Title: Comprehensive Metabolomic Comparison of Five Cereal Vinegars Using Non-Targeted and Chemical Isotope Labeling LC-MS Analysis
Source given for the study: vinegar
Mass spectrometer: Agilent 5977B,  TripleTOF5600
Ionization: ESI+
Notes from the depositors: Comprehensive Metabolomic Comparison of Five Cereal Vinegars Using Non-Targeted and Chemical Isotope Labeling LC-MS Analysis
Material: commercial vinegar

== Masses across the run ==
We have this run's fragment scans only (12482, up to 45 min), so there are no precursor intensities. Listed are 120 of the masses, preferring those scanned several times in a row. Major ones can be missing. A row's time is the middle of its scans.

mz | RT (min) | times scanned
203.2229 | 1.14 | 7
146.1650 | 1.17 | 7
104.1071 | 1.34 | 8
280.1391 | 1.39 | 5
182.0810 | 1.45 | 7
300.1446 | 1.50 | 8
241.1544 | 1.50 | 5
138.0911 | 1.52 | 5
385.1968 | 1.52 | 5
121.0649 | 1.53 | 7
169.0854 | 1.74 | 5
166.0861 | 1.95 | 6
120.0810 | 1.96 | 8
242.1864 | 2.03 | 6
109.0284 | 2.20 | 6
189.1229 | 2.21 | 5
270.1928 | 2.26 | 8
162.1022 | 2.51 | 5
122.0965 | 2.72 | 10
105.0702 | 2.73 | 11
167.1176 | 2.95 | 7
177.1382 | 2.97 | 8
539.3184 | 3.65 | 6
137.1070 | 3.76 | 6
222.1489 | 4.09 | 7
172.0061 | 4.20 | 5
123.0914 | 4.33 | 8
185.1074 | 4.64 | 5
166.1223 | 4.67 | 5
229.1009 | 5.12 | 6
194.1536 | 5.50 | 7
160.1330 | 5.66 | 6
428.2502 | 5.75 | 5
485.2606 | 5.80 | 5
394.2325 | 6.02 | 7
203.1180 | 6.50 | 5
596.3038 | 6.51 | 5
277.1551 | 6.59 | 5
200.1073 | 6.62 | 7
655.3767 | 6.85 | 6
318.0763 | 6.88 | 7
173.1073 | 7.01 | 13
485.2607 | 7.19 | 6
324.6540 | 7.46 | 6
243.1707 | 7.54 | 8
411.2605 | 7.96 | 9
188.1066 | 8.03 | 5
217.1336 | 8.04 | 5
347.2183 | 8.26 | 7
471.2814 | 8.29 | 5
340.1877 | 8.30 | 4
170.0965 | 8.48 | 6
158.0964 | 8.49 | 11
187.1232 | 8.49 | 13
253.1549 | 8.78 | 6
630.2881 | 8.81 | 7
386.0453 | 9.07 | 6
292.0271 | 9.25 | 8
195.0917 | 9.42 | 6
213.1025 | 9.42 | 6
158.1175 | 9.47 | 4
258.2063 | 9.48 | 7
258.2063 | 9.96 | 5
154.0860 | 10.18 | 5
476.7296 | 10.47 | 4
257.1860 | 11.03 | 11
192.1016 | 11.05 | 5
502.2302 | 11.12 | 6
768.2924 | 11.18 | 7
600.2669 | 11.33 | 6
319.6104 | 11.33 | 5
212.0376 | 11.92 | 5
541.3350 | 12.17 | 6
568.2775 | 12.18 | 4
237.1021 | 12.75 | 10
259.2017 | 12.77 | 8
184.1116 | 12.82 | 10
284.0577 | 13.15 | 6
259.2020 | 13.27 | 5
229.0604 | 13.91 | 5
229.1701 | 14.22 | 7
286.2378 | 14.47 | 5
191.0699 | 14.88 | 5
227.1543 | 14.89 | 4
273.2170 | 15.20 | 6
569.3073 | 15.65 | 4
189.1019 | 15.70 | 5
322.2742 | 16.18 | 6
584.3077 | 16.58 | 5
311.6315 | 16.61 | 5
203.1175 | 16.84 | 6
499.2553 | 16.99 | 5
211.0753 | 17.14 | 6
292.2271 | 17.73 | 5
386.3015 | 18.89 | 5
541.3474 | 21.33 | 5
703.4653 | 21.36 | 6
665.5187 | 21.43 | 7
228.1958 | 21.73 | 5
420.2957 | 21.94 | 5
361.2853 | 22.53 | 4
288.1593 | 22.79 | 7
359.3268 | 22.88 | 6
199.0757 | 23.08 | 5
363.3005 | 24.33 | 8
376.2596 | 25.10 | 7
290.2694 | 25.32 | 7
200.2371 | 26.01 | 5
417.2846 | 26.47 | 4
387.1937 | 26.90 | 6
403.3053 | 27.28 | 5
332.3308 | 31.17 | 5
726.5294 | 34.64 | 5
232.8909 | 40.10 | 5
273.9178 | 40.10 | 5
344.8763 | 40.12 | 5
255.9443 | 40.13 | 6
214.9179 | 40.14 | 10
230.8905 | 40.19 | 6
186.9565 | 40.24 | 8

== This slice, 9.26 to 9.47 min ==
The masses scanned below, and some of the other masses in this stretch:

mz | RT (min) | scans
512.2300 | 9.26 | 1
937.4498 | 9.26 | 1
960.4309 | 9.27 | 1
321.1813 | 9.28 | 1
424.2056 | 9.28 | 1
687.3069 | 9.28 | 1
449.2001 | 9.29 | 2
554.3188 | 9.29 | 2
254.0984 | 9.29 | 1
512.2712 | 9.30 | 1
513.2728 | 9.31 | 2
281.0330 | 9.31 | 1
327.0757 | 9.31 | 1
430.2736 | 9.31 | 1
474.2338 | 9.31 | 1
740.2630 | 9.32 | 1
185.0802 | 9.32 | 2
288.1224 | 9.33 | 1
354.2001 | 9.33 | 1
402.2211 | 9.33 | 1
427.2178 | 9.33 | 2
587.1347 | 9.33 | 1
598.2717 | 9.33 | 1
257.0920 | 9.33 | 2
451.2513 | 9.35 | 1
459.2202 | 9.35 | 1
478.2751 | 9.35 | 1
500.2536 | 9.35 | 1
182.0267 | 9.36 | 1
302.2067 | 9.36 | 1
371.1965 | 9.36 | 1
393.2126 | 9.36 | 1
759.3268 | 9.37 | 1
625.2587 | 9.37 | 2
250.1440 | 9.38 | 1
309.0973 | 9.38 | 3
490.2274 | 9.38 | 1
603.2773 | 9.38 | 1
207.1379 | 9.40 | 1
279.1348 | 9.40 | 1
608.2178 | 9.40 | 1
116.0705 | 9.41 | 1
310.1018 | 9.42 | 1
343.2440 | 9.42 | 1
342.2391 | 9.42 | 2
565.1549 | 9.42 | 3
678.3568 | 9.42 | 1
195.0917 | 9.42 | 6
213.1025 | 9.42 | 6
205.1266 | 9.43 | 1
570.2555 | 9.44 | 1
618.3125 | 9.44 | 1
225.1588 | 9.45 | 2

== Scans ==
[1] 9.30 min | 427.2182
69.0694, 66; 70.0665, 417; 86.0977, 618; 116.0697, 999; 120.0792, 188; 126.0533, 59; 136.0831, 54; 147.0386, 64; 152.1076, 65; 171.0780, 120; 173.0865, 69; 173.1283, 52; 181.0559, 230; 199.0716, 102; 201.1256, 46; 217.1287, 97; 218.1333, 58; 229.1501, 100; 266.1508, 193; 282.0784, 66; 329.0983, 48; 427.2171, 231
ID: Ion formula probably C19H31N4O7+. (p = 0.57)

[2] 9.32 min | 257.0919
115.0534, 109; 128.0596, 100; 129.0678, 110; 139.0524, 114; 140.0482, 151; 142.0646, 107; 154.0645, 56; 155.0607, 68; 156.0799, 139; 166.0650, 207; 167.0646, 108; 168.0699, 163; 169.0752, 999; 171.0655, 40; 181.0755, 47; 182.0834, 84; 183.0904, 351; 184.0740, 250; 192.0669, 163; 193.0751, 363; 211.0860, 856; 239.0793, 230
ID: Precursor loses CH2O2 to 211.0860. Ion C14H13N2O3+, likely [M+H]+ of C14H12N2O3; structure open.

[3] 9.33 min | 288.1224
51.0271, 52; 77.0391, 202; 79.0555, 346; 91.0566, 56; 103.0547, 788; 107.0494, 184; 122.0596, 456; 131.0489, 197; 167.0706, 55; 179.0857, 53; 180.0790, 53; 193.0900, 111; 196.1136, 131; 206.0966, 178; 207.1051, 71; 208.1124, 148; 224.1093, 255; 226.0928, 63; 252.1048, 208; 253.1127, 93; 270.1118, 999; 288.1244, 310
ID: Ion C16H18NO4+, likely [M+H]+ of C16H17NO4; structure open. (p = 0.94)

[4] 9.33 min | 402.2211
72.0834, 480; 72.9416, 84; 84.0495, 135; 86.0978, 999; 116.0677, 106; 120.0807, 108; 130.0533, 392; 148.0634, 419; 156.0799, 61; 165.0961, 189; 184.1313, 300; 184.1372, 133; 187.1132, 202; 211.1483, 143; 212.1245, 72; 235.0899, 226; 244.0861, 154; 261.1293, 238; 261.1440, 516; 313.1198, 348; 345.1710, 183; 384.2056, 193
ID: Low-mass fragments fit 120.0807 C8H10N+, 86.0978 C5H12N+. Often a marker: 86.0978 (leucine or isoleucine immonium); isomers are possible.

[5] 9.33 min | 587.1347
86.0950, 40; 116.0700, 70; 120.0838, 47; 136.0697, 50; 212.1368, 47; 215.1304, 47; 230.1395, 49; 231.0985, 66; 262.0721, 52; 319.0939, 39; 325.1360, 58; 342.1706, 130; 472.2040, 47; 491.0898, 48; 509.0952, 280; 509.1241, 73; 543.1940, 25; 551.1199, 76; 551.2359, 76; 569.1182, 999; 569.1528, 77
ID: Ion formula probably C26H28NaO14+. A better scan would help confirm this.

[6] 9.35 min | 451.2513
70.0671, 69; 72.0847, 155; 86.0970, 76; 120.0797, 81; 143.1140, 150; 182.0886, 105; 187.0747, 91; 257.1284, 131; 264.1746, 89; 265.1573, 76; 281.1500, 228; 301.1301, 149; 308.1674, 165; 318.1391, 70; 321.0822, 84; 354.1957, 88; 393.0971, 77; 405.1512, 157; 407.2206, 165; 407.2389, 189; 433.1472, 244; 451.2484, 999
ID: Low-mass fragments fit 86.0970 C5H12N+. Often a marker: 86.0970 (leucine or isoleucine immonium); isomers are possible.

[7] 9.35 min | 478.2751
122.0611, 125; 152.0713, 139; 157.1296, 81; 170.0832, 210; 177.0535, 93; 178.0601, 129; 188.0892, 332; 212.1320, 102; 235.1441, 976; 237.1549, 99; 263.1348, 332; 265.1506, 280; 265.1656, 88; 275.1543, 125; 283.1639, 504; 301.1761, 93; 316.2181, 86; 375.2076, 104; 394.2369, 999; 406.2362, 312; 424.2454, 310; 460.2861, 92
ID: Precursor loses 3 H2O to 424.2454. Low-mass fragments fit 122.0611 C7H8NO+.

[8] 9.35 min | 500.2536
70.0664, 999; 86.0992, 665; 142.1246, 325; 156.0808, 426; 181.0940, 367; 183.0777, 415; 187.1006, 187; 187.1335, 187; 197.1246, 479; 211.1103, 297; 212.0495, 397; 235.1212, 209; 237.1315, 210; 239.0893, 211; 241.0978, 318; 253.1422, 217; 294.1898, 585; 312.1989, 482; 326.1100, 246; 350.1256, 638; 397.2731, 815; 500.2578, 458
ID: Low-mass fragments fit 156.0808 C11H10N+, 70.0664 C4H8N+. Often a marker: 70.0664 (proline immonium); isomers are possible.

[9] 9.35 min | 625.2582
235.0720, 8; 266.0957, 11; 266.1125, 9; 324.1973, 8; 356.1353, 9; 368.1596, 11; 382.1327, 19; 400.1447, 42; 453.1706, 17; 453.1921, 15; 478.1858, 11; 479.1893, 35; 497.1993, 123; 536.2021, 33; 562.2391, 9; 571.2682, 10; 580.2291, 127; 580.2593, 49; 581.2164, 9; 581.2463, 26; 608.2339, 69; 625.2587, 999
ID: Precursor loses NH3 to 608.2339. Tentative formulas, best first: C36H38ClN4O4+, score 0.12.

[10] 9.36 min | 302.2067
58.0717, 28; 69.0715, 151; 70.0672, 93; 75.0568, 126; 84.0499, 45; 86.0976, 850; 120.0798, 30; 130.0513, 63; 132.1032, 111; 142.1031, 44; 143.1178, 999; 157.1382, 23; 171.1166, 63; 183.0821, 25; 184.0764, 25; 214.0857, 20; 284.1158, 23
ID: Ion C14H28N3O4+, likely [M+H]+ of C14H27N3O4; structure open. (p = 0.97).
Structure candidates for C14H27N3O4 [M+H]+, most likely first:
Gly-Ile-Ile, CCC(C)C(NC(=O)C(NC(=O)CN)C(C)CC)C(=O)O, p=17%
Gly-Leu-Ile, CCC(C)C(NC(=O)C(CC(C)C)NC(=O)CN)C(=O)O, p=5%
Gly-Ile-Leu, CCC(C)C(NC(=O)CN)C(=O)NC(CC(C)C)C(=O)O, p=4%
something else, p=74%

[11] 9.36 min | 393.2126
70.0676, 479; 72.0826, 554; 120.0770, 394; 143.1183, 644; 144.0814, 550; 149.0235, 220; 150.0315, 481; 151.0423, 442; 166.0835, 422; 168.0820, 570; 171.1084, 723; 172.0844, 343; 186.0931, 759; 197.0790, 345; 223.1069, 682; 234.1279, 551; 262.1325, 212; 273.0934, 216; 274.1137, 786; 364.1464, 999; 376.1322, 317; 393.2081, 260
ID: Low-mass fragments fit 144.0814 C10H10N+.

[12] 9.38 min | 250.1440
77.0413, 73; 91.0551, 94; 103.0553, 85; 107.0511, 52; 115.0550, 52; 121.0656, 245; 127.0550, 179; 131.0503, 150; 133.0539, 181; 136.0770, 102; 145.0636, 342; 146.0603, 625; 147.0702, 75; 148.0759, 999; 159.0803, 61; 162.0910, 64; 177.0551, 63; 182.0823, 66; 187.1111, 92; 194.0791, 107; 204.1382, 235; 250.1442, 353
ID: Ion formula C14H20NO3+; adduct and structure open. (p = 1.00)

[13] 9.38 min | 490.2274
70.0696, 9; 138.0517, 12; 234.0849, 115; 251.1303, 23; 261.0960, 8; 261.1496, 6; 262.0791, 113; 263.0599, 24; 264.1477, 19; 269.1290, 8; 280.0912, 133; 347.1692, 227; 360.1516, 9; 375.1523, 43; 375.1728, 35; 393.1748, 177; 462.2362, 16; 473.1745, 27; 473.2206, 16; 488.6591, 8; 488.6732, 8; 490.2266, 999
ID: Ion C21H33N5NaO7+, likely [M+Na]+ of C21H33N5O7; structure open. (p = 0.93). Class: Polypeptides.
Structure candidates for C21H33N5O7 [M+Na]+, most likely first:
CCC(C)C(NC(=O)C(CCC(N)=O)NC(=O)C1CCC(=O)N1)C(=O)N1CCCC1C(=O)O (in silico), p=10%
CC(C)CC(NC(=O)C(CCC(N)=O)NC(=O)C1CCC(=O)N1)C(=O)N1CCCC1C(=O)O (in silico), p=6%
something else, p=84%

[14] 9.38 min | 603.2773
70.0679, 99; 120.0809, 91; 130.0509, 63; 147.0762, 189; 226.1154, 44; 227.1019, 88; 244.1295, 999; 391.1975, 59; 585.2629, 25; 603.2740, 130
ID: Low-mass fragments fit 147.0762 C5H11N2O3+, 130.0509 C5H8NO3+, 120.0809 C8H10N+.

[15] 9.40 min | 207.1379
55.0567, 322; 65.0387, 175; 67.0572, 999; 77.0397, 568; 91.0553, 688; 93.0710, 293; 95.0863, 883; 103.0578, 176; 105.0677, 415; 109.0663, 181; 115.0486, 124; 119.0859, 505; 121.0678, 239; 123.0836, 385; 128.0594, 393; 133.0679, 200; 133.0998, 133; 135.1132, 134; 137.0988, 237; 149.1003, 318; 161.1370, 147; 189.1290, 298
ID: Precursor loses H2O to 189.1290. Ion formula C13H19O2+; adduct and structure open. A better scan would help confirm this. Much of the strong signal is not assigned to this ion.

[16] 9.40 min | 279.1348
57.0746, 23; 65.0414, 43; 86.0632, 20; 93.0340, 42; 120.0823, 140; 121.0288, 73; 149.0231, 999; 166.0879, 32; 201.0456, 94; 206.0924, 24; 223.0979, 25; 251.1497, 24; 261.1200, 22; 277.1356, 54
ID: Tentative formulas, best first: C14H19N2O4+, score 0.11.

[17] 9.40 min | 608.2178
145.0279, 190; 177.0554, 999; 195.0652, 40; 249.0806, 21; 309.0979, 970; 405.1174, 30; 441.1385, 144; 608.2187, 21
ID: Ion C25H38NO16+, likely [M+NH4]+ of C25H34O16; structure open. (p = 0.99).
Structure candidates for C25H34O16 [M+NH4]+, most likely first:
COc1cc(C=CC(=O)OCC2OC(OC3C(O)COC(OC(CO)C(O)C(O)C=O)C3O)C(O)C2O)ccc1O, p=5%
COc1cc(C=CC(=O)OCC2OC(OC3C(O)COC(OC4COC(O)C(O)C4O)C3O)C(O)C2O)ccc1O, p=5%
something else, p=90%

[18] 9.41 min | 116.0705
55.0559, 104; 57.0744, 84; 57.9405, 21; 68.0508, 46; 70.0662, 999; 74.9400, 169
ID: Ion formula C5H10NO2+; adduct and structure open. Possibly formed in the source. (p = 1.00)

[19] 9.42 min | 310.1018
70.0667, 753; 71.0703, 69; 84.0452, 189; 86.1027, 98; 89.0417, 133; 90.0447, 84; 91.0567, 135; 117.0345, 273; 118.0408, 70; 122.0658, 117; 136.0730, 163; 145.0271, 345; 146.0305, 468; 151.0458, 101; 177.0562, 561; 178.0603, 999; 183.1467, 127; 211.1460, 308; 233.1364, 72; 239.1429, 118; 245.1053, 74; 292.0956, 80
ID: Precursor loses C5H8O4 to 178.0603. Low-mass fragments fit 84.0452 C4H6NO+. Often a marker: 84.0452 (glutamate or glutamine fragment); isomers are possible.

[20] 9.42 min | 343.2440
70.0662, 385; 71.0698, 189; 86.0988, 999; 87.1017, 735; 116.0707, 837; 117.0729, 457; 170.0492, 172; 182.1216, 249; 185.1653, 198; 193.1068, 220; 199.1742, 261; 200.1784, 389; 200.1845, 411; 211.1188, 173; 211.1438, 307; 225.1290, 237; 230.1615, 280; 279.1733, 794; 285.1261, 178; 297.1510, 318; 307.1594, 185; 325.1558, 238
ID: Low-mass fragments fit 116.0707 C5H10NO2+, 70.0662 C4H8N+. Often a marker: 70.0662 (proline immonium); isomers are possible.

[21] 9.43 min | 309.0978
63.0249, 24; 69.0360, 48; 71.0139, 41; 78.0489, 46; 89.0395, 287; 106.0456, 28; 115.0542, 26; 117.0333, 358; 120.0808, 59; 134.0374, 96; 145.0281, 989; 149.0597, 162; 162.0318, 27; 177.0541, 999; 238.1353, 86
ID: Ion C15H17O7+, likely [M+H]+ of C15H16O7; structure open. (p = 0.85) Class: Cinnamic acids and derivatives.

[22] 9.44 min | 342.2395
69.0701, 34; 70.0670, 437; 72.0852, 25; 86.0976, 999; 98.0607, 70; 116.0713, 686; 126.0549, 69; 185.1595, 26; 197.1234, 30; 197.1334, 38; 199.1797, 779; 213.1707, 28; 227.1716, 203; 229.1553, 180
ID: Tentatively Ile-Ile-Pro, CCC(C)C(N)C(=O)NC(C(=O)N1CCCC1C(=O)O)C(C)CC or a related isomer (C17H31N3O4, [M+H]+). (p = 0.52).
Structure candidates for C17H31N3O4 [M+H]+, most likely first:
Ile-Ile-Pro, CCC(C)C(N)C(=O)NC(C(=O)N1CCCC1C(=O)O)C(C)CC, p=13%
Ile-Leu-Pro, CCC(C)C(N)C(=O)NC(CC(C)C)C(=O)N1CCCC1C(=O)O, p=8%
Leu-Ile-Pro, CCC(C)C(NC(=O)C(N)CC(C)C)C(=O)N1CCCC1C(=O)O, p=5%
Leu-Leu-Pro, CC(C)CC(N)C(=O)NC(CC(C)C)C(=O)N1CCCC1C(=O)O, p=5%
something else, p=69%

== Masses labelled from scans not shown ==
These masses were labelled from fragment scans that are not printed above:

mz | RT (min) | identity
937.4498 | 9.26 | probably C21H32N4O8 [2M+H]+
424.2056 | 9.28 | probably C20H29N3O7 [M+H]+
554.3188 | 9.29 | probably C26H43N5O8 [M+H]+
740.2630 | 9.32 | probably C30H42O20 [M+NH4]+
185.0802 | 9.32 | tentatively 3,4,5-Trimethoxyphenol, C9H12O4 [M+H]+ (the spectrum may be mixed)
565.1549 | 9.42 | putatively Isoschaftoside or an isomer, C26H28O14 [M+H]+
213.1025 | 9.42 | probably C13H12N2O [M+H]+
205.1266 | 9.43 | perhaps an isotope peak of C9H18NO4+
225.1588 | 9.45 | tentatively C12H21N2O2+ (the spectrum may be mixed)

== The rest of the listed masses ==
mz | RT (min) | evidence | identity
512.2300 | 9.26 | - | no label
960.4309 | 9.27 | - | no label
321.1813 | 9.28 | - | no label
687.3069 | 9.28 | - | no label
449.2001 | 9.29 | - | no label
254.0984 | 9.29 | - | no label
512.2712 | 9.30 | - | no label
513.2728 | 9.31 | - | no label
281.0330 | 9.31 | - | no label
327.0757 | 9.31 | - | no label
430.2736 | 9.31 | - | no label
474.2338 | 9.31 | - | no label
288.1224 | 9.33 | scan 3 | probably C16H17NO4 [M+H]+
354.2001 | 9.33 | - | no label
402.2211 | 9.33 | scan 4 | no label
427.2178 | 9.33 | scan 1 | tentatively C19H31N4O7+
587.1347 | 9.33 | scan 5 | tentatively C26H28NaO14+
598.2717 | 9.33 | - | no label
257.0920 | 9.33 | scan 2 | probably C14H12N2O3 [M+H]+
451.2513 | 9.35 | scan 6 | no label
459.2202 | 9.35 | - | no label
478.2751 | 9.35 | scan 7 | no label
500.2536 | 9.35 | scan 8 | no label
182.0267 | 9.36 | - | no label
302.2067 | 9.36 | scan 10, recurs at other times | probably C14H27N3O4 [M+H]+ (perhaps background, or a peak's tail)
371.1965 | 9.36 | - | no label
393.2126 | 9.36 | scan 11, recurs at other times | no label (perhaps background, or a peak's tail)
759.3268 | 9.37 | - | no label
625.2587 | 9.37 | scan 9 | no label
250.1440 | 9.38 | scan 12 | C14H20NO3+
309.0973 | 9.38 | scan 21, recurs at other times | probably C15H16O7 [M+H]+ (perhaps background, or a peak's tail)
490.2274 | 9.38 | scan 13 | probably C21H33N5O7 [M+Na]+
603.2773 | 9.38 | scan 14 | no label
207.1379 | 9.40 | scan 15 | probably C13H19O2+ (the spectrum may be mixed)
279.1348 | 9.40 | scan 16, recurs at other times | no label (perhaps background, or a peak's tail)
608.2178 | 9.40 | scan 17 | probably C25H34O16 [M+NH4]+
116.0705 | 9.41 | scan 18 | C5H10NO2+
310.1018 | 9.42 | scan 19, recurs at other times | no label (perhaps background, or a peak's tail)
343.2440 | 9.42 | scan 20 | no label
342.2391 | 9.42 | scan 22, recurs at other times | tentatively Ile-Ile-Pro or an isomer, C17H31N3O4 [M+H]+ (perhaps background, or a peak's tail)
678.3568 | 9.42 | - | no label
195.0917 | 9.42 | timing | probably [M+H-H2O]+ of the molecule that gives 213.1025 (C13H12N2O)
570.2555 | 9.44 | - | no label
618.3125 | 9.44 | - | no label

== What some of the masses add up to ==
- At 9.42 min, 2 masses probably come from one molecule, C13H12N2O: 213.1025 [M+H]+ and 195.0917 [M+H-H2O]+.